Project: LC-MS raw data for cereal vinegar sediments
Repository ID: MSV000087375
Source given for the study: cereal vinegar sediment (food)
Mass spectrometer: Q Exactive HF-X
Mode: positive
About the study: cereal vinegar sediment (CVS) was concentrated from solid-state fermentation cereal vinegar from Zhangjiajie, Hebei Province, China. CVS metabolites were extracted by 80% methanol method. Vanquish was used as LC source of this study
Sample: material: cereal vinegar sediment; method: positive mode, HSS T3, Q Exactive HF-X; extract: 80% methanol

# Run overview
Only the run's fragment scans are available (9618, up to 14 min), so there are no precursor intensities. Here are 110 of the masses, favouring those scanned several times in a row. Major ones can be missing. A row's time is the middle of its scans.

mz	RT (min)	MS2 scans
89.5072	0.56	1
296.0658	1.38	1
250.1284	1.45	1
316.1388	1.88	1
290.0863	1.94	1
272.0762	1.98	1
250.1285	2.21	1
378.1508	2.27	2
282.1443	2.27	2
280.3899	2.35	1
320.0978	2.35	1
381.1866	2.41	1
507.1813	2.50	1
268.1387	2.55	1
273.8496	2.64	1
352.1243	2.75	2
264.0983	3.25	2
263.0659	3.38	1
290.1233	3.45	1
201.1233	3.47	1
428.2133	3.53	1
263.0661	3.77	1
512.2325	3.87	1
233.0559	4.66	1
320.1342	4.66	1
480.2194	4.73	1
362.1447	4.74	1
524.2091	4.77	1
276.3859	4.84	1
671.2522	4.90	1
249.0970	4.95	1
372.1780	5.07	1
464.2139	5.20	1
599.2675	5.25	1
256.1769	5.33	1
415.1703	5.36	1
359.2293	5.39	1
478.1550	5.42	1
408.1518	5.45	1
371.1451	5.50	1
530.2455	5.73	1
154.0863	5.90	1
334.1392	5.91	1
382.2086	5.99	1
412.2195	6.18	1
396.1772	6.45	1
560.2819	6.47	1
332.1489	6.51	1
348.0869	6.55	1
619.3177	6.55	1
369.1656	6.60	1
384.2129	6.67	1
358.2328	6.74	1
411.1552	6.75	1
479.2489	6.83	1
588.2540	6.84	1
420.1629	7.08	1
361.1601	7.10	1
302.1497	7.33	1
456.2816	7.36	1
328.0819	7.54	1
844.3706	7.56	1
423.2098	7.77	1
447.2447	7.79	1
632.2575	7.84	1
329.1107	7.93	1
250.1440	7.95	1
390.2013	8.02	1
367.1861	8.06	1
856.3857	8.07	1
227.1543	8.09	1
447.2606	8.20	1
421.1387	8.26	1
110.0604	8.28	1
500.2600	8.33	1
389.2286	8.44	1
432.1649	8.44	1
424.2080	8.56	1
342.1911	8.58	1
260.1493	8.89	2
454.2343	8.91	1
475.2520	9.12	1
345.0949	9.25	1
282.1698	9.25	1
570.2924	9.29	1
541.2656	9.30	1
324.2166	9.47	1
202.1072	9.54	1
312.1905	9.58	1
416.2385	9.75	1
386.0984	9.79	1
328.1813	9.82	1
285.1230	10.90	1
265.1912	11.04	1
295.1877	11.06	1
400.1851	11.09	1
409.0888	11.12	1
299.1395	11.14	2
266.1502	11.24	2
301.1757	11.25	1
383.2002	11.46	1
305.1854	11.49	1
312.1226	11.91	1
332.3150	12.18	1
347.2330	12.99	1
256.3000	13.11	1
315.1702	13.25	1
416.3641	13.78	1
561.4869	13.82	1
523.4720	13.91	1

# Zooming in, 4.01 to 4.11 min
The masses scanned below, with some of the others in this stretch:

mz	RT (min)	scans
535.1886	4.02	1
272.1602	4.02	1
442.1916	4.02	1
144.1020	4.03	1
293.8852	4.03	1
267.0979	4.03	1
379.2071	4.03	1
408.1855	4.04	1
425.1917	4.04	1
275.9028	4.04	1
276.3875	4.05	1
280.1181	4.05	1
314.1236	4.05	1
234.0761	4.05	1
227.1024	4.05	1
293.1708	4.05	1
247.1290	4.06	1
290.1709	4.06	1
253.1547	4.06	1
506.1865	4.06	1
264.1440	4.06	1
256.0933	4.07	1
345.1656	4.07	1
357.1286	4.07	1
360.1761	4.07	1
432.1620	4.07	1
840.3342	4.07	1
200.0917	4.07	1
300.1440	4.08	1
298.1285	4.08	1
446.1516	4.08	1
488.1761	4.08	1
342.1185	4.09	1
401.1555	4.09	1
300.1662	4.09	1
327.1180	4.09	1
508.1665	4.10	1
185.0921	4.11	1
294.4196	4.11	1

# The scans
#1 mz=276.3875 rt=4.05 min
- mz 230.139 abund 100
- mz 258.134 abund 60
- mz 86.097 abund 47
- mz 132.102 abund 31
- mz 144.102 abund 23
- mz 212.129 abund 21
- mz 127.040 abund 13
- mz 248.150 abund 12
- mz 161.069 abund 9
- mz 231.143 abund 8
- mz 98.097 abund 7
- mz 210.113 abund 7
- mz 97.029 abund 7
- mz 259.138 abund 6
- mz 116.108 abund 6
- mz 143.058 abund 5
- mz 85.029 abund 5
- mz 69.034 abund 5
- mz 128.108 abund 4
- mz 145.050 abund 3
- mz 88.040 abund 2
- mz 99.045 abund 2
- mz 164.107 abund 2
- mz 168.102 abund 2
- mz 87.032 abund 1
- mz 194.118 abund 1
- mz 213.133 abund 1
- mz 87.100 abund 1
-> No confident match or formula.

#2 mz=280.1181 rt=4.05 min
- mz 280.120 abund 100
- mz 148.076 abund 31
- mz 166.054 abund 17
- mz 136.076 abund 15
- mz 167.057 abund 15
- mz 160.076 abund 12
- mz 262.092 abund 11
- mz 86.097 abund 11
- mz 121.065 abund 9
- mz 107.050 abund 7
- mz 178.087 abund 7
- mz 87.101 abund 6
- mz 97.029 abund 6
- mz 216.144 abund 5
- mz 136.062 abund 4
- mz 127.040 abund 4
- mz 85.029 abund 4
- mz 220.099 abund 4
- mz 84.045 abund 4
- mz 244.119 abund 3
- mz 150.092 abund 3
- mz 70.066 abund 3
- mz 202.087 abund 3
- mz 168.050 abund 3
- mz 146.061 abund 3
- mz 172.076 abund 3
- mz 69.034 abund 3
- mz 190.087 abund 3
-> Tentative composition C14H18NO5+. This ion alone may not settle the call.
Fragment ions:
- 69.034 C4H5O+
- 70.066 C4H8N+
- 84.045 C4H6NO+
- 85.029 C4H5O2+
- 86.097 C5H12N+
- 97.029 C5H5O2+
- 107.050 C7H7O+
- 121.065 C8H9O+
- 127.040 C6H7O3+
- 136.076 C8H10NO+
- 146.061 C9H8NO+
- 148.076 C9H10NO+
- 150.092 C9H12NO+
- 160.076 C10H10NO+
- 172.076 C11H10NO+
- 178.087 C10H12NO2+
- 190.087 C11H12NO2+ loss of C3H6O3
- 202.087 C12H12NO2+ loss of C2H6O3
- 280.120 C14H18NO5+ precursor

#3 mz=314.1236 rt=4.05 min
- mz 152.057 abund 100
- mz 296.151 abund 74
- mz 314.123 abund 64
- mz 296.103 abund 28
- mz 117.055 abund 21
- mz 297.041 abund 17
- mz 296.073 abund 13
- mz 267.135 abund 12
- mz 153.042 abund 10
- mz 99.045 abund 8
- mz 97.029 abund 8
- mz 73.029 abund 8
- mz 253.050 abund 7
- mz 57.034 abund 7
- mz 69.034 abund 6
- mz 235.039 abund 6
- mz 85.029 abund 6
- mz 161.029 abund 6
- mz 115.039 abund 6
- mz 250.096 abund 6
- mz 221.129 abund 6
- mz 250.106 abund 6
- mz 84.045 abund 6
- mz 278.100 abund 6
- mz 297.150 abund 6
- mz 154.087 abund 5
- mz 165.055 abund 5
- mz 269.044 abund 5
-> Low-mass fragments fit 154.087 C8H12NO2+, 117.055 C5H9O3+, 115.039 C5H7O3+, 99.045 C5H7O2+, 97.029 C5H5O2+, 85.029 C4H5O2+, 84.045 C4H6NO+, 73.029 C3H5O2+, 69.034 C4H5O+, 57.034 C3H5O+.

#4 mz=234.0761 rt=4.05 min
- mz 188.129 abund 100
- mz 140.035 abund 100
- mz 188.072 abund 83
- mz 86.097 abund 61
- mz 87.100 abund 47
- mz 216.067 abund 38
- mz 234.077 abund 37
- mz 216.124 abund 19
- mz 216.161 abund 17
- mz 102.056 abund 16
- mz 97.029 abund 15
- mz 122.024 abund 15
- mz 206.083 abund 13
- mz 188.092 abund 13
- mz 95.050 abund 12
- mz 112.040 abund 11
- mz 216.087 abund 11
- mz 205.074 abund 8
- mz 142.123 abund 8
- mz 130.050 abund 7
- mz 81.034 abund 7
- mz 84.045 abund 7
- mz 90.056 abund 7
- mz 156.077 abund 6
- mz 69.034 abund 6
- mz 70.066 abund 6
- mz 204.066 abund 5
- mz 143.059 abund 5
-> The ion is C12H12NO4+.
Fragment ions:
- 69.034 C4H5O+
- 70.066 C4H8N+
- 81.034 C5H5O+
- 84.045 C4H6NO+
- 95.050 C6H7O+
- 97.029 C5H5O2+
- 102.056 C4H8NO2+
- 112.040 C5H6NO2+
- 122.024 C6H4NO2+
- 130.050 C5H8NO3+
- 140.035 C6H6NO3+ loss of C6H6O
- 188.072 C11H10NO2+ loss of CH2O2
- 204.066 C11H10NO3+ loss of CH2O
- 206.083 C11H12NO3+ loss of CO
- 216.067 C12H10NO3+ loss of H2O
- 234.077 C12H12NO4+ precursor

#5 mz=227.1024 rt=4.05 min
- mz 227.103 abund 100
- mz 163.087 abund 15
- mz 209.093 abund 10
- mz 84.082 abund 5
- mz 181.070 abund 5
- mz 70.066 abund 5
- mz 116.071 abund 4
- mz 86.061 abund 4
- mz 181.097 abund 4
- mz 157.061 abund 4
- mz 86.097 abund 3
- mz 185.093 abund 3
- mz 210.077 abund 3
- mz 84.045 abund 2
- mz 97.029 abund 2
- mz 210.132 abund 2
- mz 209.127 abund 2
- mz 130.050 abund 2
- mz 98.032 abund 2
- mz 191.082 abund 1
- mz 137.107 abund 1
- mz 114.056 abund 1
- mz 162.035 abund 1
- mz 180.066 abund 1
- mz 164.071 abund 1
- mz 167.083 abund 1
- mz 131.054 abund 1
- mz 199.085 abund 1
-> Ion C10H15N2O4+, likely [M+H]+ of C10H14N2O4; structure open. Class: Carboxylic acids and derivatives.
Structure candidates for C10H14N2O4 [M+H]+, most likely first:
- PyroGlu-Pro, O=C1CCC(C(=O)N2CCCC2C(=O)O)N1: 0.06
- Pelopurin B, O=C1N2CCCC2(O)C(=O)N2CCCC12O: 0.04
- something else: 0.90
Fragment ions:
- 70.066 C4H8N+
- 84.045 C4H6NO+
- 84.082 C5H10N+
- 86.061 C4H8NO+
- 86.097 C5H12N+
- 97.029 C5H5O2+
- 114.056 C5H8NO2+
- 116.071 C5H10NO2+
- 130.050 C5H8NO3+ loss of C5H7NO
- 137.107 C8H13N2+ loss of C2H2O4
- 157.061 C6H9N2O3+ loss of C4H6O
- 163.087 C9H11N2O+ loss of CH2O2 + H2O
- 164.071 C9H10NO2+ loss of CH5NO2
- 167.083 C8H11N2O2+ loss of C2H4O2
- 180.066 C9H10NO3+ loss of CH5NO
- 181.097 C9H13N2O2+ loss of CH2O2
- 185.093 C8H13N2O3+ loss of C2H2O
- 191.082 C10H11N2O2+ loss of 2 H2O
- 209.093 C10H13N2O3+ loss of H2O
- 210.077 C10H12NO4+ loss of NH3
- 227.103 C10H15N2O4+ precursor

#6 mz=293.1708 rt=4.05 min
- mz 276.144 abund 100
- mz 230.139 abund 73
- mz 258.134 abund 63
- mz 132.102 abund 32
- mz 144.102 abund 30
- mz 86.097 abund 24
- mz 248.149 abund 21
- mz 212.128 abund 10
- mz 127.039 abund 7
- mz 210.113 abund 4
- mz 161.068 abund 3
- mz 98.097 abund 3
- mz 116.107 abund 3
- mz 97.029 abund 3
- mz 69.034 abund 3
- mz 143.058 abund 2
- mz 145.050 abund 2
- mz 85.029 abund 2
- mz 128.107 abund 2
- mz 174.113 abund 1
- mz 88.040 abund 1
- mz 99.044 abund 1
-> The ion is C12H25N2O6+.
Fragment ions:
- 86.097 C5H12N+
- 127.039 C6H7O3+
- 132.102 C6H14NO2+
- 144.102 C7H14NO2+
- 210.113 C11H16NO3+
- 212.128 C11H18NO3+
- 230.139 C11H20NO4+ loss of CH5NO2
- 248.149 C11H22NO5+ loss of CH3NO

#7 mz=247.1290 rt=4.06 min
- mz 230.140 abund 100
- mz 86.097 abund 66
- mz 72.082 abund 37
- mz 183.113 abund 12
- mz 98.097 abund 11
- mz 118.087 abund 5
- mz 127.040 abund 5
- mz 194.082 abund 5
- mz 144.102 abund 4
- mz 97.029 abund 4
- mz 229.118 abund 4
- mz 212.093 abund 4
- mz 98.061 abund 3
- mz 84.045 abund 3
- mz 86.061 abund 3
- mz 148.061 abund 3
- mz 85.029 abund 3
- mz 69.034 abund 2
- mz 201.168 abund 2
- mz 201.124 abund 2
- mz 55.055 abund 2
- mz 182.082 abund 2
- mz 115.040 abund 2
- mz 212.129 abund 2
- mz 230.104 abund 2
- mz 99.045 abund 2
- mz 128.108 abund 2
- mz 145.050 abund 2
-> Ion C10H19N2O5+, likely [M+H]+ of C10H18N2O5; structure open.
Fragment ions:
- 72.082 C4H10N+
- 86.097 C5H12N+
- 98.097 C6H12N+
- 118.087 C5H12NO2+
- 127.040 C6H7O3+
- 144.102 C7H14NO2+
- 183.113 C9H15N2O2+ loss of CH2O2 + H2O
- 194.082 C10H12NO3+ loss of 2 H2O + NH3

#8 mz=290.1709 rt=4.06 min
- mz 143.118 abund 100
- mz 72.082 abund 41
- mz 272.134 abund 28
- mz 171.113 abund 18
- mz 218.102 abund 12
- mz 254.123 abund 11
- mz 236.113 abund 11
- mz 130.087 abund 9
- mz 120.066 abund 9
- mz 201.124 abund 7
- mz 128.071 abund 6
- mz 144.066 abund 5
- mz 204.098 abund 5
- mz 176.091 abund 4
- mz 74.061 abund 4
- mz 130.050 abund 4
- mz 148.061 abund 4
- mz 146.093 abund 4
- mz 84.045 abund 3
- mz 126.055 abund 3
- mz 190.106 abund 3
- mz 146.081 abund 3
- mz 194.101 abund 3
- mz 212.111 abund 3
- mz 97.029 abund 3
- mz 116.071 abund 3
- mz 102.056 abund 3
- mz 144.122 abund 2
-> Ion C12H24N3O5+, likely [M+H]+ of C12H23N3O5; structure open.
Fragment ions:
- 72.082 C4H10N+
- 74.061 C3H8NO+
- 120.066 C4H10NO3+
- 128.071 C6H10NO2+
- 130.087 C6H12NO2+
- 143.118 C7H15N2O+
- 144.066 C6H10NO3+
- 171.113 C8H15N2O2+
- 201.124 C9H17N2O3+ loss of C3H7NO2
- 204.098 C7H14N3O4+ loss of C5H10O

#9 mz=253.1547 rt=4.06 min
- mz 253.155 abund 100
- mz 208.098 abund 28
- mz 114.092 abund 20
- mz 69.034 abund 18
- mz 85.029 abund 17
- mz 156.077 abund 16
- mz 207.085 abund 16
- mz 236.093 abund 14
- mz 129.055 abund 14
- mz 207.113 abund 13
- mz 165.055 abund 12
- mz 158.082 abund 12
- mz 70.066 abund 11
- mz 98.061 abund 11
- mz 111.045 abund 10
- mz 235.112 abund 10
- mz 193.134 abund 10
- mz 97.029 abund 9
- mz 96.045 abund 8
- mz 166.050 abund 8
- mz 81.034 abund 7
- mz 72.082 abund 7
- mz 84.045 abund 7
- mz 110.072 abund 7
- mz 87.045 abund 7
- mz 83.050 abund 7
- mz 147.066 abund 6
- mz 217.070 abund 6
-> Mass differences fit C2H7N to 208.098, C2H6O to 207.113, C2H4O2 to 193.134. Low-mass fragments fit 158.082 C7H12NO3+, 129.055 C6H9O3+, 114.092 C6H12NO+, 111.045 C6H7O2+, 98.061 C5H8NO+, 97.029 C5H5O2+, 96.045 C5H6NO+, 87.045 C4H7O2+, 85.029 C4H5O2+, 83.050 C5H7O+, 81.034 C5H5O+, 72.082 C4H10N+, 70.066 C4H8N+, 69.034 C4H5O+. Possible markers: 70.066 (proline immonium). Candidate ion formulas, none certain: C13H21N2O3+, score 0.31.

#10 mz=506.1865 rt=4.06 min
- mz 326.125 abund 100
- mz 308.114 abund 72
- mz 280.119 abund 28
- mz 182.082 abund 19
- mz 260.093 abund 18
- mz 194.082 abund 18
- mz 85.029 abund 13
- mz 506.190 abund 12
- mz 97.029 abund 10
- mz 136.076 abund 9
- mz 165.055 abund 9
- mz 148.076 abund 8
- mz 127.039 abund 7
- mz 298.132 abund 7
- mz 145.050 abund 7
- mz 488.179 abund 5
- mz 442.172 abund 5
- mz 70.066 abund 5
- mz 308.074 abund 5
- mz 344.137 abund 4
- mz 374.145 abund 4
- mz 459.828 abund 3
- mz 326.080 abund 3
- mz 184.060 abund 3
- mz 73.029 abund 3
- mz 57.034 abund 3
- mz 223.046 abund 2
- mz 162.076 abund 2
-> The ion is C21H32NO13+.
Fragment ions:
- 70.066 C4H8N+
- 85.029 C4H5O2+
- 97.029 C5H5O2+
- 127.039 C6H7O3+
- 136.076 C8H10NO+
- 145.050 C6H9O4+
- 148.076 C9H10NO+
- 165.055 C9H9O3+
- 182.082 C9H12NO3+
- 194.082 C10H12NO3+
- 260.093 C14H14NO4+
- 280.119 C14H18NO5+
- 308.114 C15H18NO6+
- 326.125 C15H20NO7+
- 344.137 C15H22NO8+
- 442.172 C20H28NO10+ loss of CH2O2 + H2O
- 488.179 C21H30NO12+ loss of H2O
- 506.190 C21H32NO13+ precursor

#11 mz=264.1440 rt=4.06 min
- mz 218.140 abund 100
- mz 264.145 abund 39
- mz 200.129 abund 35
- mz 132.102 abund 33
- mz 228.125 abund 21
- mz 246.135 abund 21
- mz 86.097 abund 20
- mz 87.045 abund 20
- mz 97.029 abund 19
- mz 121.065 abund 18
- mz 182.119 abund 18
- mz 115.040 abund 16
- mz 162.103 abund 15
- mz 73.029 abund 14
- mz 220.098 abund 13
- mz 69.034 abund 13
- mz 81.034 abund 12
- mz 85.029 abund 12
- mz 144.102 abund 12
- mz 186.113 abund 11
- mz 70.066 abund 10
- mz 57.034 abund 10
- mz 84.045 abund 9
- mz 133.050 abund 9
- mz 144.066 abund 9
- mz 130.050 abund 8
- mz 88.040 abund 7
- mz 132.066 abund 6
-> Ion C11H22NO6+, likely [M+H]+ of C11H21NO6; structure open. Class: Carboxylic acids and derivatives.
Structure candidates for C11H21NO6 [M+H]+, most likely first:
- CC(C)CC(NCC(=O)C(O)C(O)CO)C(=O)O: 0.27
- something else: 0.73
Fragment ions:
- 57.034 C3H5O+
- 69.034 C4H5O+
- 70.066 C4H8N+
- 73.029 C3H5O2+
- 81.034 C5H5O+
- 84.045 C4H6NO+
- 85.029 C4H5O2+
- 86.097 C5H12N+
- 87.045 C4H7O2+
- 88.040 C3H6NO2+
- 97.029 C5H5O2+
- 115.040 C5H7O3+
- 121.065 C8H9O+
- 130.050 C5H8NO3+
- 132.066 C5H10NO3+
- 132.102 C6H14NO2+
- 133.050 C5H9O4+
- 144.066 C6H10NO3+
- 144.102 C7H14NO2+
- 182.119 C10H16NO2+
- 186.113 C9H16NO3+ loss of C2H6O3
- 200.129 C10H18NO3+ loss of CH2O2 + H2O
- 218.140 C10H20NO4+ loss of CH2O2
- 228.125 C11H18NO4+ loss of 2 H2O
- 246.135 C11H20NO5+ loss of H2O
- 264.145 C11H22NO6+ precursor

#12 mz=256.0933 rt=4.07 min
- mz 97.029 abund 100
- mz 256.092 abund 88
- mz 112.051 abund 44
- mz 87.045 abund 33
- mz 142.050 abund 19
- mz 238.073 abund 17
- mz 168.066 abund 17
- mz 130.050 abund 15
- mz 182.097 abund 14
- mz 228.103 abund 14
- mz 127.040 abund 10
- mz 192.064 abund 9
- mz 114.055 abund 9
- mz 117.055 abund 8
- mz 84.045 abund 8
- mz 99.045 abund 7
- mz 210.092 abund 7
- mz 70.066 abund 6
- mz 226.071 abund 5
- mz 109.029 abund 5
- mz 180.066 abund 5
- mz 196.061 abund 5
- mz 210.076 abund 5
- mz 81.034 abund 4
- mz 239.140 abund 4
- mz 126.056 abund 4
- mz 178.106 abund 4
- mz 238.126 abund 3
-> Low-mass fragments fit 168.066 C8H10NO3+, 142.050 C6H8NO3+, 130.050 C5H8NO3+, 127.040 C6H7O3+, 117.055 C5H9O3+, 114.055 C5H8NO2+, 112.051 C4H6N3O+, 109.029 C6H5O2+, 99.045 C5H7O2+, 97.029 C5H5O2+, 87.045 C4H7O2+, 84.045 C4H6NO+, 70.066 C4H8N+. Candidate ion formulas, none certain: C10H14N3O5+, score 0.09.

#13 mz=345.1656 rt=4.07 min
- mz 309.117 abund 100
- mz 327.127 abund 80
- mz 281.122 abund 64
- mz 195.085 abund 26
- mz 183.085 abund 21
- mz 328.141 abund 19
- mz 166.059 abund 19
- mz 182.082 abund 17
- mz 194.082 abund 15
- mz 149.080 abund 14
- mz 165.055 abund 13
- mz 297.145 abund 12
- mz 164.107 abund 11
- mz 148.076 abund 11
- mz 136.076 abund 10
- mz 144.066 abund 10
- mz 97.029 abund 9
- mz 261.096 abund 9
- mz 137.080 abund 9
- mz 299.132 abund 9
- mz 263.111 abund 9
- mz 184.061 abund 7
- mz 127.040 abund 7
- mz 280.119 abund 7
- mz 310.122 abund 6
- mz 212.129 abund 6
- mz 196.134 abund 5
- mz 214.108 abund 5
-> Mass differences fit NH3 to 328.141. Low-mass fragments fit 164.107 C10H14NO+, 144.066 C6H10NO3+, 136.076 C8H10NO+, 127.040 C6H7O3+, 97.029 C5H5O2+.

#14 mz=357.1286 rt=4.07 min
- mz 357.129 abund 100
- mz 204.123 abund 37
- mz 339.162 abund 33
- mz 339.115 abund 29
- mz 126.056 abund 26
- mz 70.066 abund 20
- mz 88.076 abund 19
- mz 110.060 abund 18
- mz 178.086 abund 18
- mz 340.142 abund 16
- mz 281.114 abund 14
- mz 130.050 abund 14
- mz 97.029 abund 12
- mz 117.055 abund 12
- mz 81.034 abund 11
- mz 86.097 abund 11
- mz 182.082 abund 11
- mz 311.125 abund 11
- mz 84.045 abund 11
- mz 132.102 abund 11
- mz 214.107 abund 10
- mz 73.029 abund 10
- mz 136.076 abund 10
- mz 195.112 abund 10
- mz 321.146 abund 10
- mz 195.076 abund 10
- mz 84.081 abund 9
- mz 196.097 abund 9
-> Mass differences fit CH2O2 to 311.125, C6H10O5 to 195.076. Low-mass fragments fit 136.076 C8H10NO+, 130.050 C5H8NO3+, 126.056 C6H8NO2+, 117.055 C5H9O3+, 110.060 C6H8NO+, 97.029 C5H5O2+, 88.076 C4H10NO+, 86.097 C5H12N+, 84.081 C5H10N+, 84.045 C4H6NO+, 81.034 C5H5O+, 73.029 C3H5O2+, 70.066 C4H8N+. Possible markers: 136.076 (tyrosine immonium), 86.097 (leucine or isoleucine immonium), 84.081 (lysine or pipecolate immonium).

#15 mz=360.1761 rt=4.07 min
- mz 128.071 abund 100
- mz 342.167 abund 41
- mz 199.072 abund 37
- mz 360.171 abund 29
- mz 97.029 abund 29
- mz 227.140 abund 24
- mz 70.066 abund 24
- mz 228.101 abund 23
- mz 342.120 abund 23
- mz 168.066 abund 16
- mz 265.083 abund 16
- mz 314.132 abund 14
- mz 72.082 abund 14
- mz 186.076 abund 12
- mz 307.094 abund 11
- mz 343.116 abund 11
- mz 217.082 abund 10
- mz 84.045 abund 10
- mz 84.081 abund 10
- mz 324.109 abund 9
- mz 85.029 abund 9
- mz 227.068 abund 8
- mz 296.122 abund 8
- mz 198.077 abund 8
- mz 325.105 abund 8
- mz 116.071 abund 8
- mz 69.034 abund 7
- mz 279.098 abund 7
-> Tentative composition C15H26N3O7+. This ion alone may not settle the call.
Fragment ions:
- 69.034 C4H5O+
- 70.066 C4H8N+
- 72.082 C4H10N+
- 84.045 C4H6NO+
- 84.081 C5H10N+
- 85.029 C4H5O2+
- 97.029 C5H5O2+
- 116.071 C5H10NO2+
- 128.071 C6H10NO2+
- 168.066 C8H10NO3+
- 186.076 C8H12NO4+
- 198.077 C9H12NO4+
- 199.072 C8H11N2O4+
- 217.082 C8H13N2O5+
- 227.068 C9H11N2O5+
- 227.140 C11H19N2O3+
- 228.101 C11H16O5+•
- 265.083 C12H13N2O5+
- 279.098 C13H15N2O5+
- 342.167 C15H24N3O6+ loss of H2O

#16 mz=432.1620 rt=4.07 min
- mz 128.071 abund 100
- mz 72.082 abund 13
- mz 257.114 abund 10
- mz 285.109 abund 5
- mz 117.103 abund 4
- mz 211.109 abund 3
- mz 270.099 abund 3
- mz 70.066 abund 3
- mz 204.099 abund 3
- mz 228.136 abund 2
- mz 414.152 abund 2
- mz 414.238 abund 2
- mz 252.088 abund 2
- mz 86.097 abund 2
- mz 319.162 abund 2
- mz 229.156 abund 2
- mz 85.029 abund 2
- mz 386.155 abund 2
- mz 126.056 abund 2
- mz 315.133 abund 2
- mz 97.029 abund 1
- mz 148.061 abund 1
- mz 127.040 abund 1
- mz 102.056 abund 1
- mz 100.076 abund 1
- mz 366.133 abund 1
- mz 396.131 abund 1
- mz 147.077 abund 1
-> Ion C17H26N3O10+, likely [M+H]+ of C17H25N3O10; structure open.
Fragment ions:
- 72.082 C4H10N+
- 128.071 C6H10NO2+
- 257.114 C11H17N2O5+
- 285.109 C12H17N2O6+

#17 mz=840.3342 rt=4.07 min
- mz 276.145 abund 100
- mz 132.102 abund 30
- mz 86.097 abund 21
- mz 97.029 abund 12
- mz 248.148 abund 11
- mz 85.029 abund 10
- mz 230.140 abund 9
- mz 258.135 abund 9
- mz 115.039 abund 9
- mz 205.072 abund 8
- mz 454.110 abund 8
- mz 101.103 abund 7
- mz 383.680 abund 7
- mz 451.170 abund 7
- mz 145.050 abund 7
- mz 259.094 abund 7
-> Low-mass fragments fit 132.102 C6H14NO2+, 115.039 C5H7O3+, 97.029 C5H5O2+, 86.097 C5H12N+, 85.029 C4H5O2+. Possible markers: 86.097 (leucine or isoleucine immonium).

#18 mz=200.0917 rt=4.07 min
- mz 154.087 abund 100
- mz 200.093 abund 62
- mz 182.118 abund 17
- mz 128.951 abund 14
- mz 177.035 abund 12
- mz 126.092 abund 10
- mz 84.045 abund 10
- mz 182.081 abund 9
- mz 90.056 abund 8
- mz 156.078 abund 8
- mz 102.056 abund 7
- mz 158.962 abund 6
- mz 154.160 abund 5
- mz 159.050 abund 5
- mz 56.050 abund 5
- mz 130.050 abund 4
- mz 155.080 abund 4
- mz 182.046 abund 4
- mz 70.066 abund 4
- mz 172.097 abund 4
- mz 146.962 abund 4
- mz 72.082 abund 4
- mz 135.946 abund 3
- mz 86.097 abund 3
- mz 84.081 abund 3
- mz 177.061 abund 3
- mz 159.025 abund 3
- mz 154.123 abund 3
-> The ion is C9H14NO4+.
Fragment ions:
- 56.050 C3H6N+
- 84.045 C4H6NO+
- 90.056 C3H8NO2+
- 102.056 C4H8NO2+ loss of C5H6O2
- 126.092 C7H12NO+ loss of C2H2O3
- 130.050 C5H8NO3+ loss of C4H6O
- 154.087 C8H12NO2+ loss of CH2O2
- 182.081 C9H12NO3+ loss of H2O
- 200.093 C9H14NO4+ precursor

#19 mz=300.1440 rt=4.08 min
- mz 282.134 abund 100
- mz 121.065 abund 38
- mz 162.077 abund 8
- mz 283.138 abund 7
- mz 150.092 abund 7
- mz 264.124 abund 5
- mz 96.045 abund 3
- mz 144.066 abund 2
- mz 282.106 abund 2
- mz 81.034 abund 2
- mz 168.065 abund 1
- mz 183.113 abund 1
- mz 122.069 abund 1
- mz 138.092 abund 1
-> Ion C14H22NO6+, likely [M+H]+ of C14H21NO6; structure open.
Structure candidates for C14H21NO6 [M+H]+, most likely first:
- Oc1ccc(CCNCC2(O)OCC(O)C(O)C2O)cc1 (in silico): 0.06
- OCC1OC(O)(CNCCc2ccc(O)cc2)C(O)C1O (in silico): 0.05
- something else: 0.89
Fragment ions:
- 121.065 C8H9O+
- 150.092 C9H12NO+
- 162.077 C6H12NO4+
- 264.124 C14H18NO4+ loss of 2 H2O
- 282.134 C14H20NO5+ loss of H2O

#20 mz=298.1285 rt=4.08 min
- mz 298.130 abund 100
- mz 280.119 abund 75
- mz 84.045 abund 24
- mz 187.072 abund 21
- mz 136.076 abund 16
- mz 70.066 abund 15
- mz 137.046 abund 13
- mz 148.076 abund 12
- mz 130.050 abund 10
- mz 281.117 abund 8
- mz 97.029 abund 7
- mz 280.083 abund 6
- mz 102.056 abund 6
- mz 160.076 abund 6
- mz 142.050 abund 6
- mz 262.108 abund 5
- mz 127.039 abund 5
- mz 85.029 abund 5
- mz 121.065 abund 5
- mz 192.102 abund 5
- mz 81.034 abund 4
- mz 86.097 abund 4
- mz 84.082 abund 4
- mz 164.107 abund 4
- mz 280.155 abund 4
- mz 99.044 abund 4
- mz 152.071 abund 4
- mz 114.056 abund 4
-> The ion is C14H20NO6+.
Fragment ions:
- 70.066 C4H8N+
- 81.034 C5H5O+
- 84.045 C4H6NO+
- 84.082 C5H10N+
- 85.029 C4H5O2+
- 86.097 C5H12N+
- 97.029 C5H5O2+
- 99.044 C5H7O2+
- 102.056 C4H8NO2+
- 114.056 C5H8NO2+
- 121.065 C8H9O+
- 127.039 C6H7O3+
- 130.050 C5H8NO3+
- 136.076 C8H10NO+
- 142.050 C6H8NO3+
- 148.076 C9H10NO+
- 152.071 C8H10NO2+
- 160.076 C10H10NO+
- 262.108 C14H16NO4+ loss of 2 H2O
- 280.119 C14H18NO5+ loss of H2O
- 298.130 C14H20NO6+ precursor

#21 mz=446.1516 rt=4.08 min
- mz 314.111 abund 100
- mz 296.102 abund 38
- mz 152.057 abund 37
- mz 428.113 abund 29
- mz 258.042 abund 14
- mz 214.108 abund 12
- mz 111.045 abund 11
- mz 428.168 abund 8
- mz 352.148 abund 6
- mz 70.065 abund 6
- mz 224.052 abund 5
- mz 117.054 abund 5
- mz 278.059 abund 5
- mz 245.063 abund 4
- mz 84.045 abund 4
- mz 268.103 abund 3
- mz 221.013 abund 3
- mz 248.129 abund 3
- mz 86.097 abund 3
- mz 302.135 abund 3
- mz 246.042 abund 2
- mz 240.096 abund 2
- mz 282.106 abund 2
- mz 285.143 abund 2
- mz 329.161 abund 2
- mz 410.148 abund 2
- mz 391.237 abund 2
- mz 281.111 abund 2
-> Ion C16H24N5O10+, likely [M+H]+ of C16H23N5O10; structure open. Class: Purine nucleosides.
Structure candidates for C16H23N5O10 [M+H]+, most likely first:
- O=C(CNc1nc2c(ncn2C2OC(CO)C(O)C2O)c(=O)[nH]1)C(O)C(O)C(O)CO (in silico): 0.11
- something else: 0.89
Fragment ions:
- 70.065 C4H8N+
- 111.045 C6H7O2+
- 152.057 C5H6N5O+
- 214.108 C10H16NO4+
- 224.052 C5H10N3O7+
- 245.063 C5H13N2O9+
- 296.102 C13H16N2O6+•
- 314.111 C11H16N5O6+

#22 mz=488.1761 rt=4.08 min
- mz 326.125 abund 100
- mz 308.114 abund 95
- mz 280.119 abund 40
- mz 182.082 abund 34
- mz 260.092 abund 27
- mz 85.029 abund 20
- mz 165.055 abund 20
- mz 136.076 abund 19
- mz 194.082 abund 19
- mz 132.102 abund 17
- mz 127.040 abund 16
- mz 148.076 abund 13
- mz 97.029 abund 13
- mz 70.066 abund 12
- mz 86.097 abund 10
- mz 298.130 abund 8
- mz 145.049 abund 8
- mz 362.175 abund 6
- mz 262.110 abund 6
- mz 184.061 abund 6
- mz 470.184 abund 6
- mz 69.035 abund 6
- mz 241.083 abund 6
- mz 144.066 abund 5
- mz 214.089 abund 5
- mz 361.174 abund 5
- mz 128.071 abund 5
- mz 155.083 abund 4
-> The ion is C21H30NO12+.
Fragment ions:
- 69.035 C4H5O+
- 70.066 C4H8N+
- 85.029 C4H5O2+
- 86.097 C5H12N+
- 97.029 C5H5O2+
- 127.040 C6H7O3+
- 128.071 C6H10NO2+
- 132.102 C6H14NO2+
- 136.076 C8H10NO+
- 144.066 C6H10NO3+
- 145.049 C6H9O4+
- 148.076 C9H10NO+
- 165.055 C9H9O3+
- 182.082 C9H12NO3+
- 184.061 C8H10NO4+
- 194.082 C10H12NO3+
- 260.092 C14H14NO4+
- 280.119 C14H18NO5+
- 298.130 C14H20NO6+
- 308.114 C15H18NO6+
- 326.125 C15H20NO7+

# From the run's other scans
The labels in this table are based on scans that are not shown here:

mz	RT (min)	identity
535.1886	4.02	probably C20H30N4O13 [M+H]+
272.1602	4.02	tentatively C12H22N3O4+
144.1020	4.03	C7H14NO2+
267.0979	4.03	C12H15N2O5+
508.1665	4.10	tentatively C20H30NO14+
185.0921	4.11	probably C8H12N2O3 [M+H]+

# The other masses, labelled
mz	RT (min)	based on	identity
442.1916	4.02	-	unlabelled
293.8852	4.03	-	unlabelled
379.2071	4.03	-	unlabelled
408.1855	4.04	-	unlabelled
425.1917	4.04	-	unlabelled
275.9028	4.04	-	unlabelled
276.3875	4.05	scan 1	unlabelled
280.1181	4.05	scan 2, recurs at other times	tentatively C14H18NO5+ (perhaps background, or a peak's tail)
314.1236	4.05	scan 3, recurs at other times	unlabelled (perhaps background, or a peak's tail)
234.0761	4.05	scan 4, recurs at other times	C12H12NO4+ (perhaps background, or a peak's tail)
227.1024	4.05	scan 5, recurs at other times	probably C10H14N2O4 [M+H]+ (perhaps background, or a peak's tail)
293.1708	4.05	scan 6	C12H25N2O6+
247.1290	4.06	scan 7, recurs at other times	probably C10H18N2O5 [M+H]+ (perhaps background, or a peak's tail)
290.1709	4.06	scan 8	probably C12H23N3O5 [M+H]+
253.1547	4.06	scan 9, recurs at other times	unlabelled (perhaps background, or a peak's tail)
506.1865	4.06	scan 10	C21H32NO13+
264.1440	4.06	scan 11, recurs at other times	probably C11H21NO6 [M+H]+ (perhaps background, or a peak's tail)
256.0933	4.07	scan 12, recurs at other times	unlabelled (perhaps background, or a peak's tail)
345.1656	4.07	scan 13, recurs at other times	unlabelled (perhaps background, or a peak's tail)
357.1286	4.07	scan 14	unlabelled
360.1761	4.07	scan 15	tentatively C15H26N3O7+
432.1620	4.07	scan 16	probably C17H25N3O10 [M+H]+
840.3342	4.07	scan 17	unlabelled
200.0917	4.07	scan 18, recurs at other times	C9H14NO4+ (perhaps background, or a peak's tail)
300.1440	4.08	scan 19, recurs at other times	probably C14H21NO6 [M+H]+ (perhaps background, or a peak's tail)
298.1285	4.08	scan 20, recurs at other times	C14H20NO6+ (perhaps background, or a peak's tail)
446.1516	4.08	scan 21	probably C16H23N5O10 [M+H]+
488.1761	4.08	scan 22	C21H30NO12+
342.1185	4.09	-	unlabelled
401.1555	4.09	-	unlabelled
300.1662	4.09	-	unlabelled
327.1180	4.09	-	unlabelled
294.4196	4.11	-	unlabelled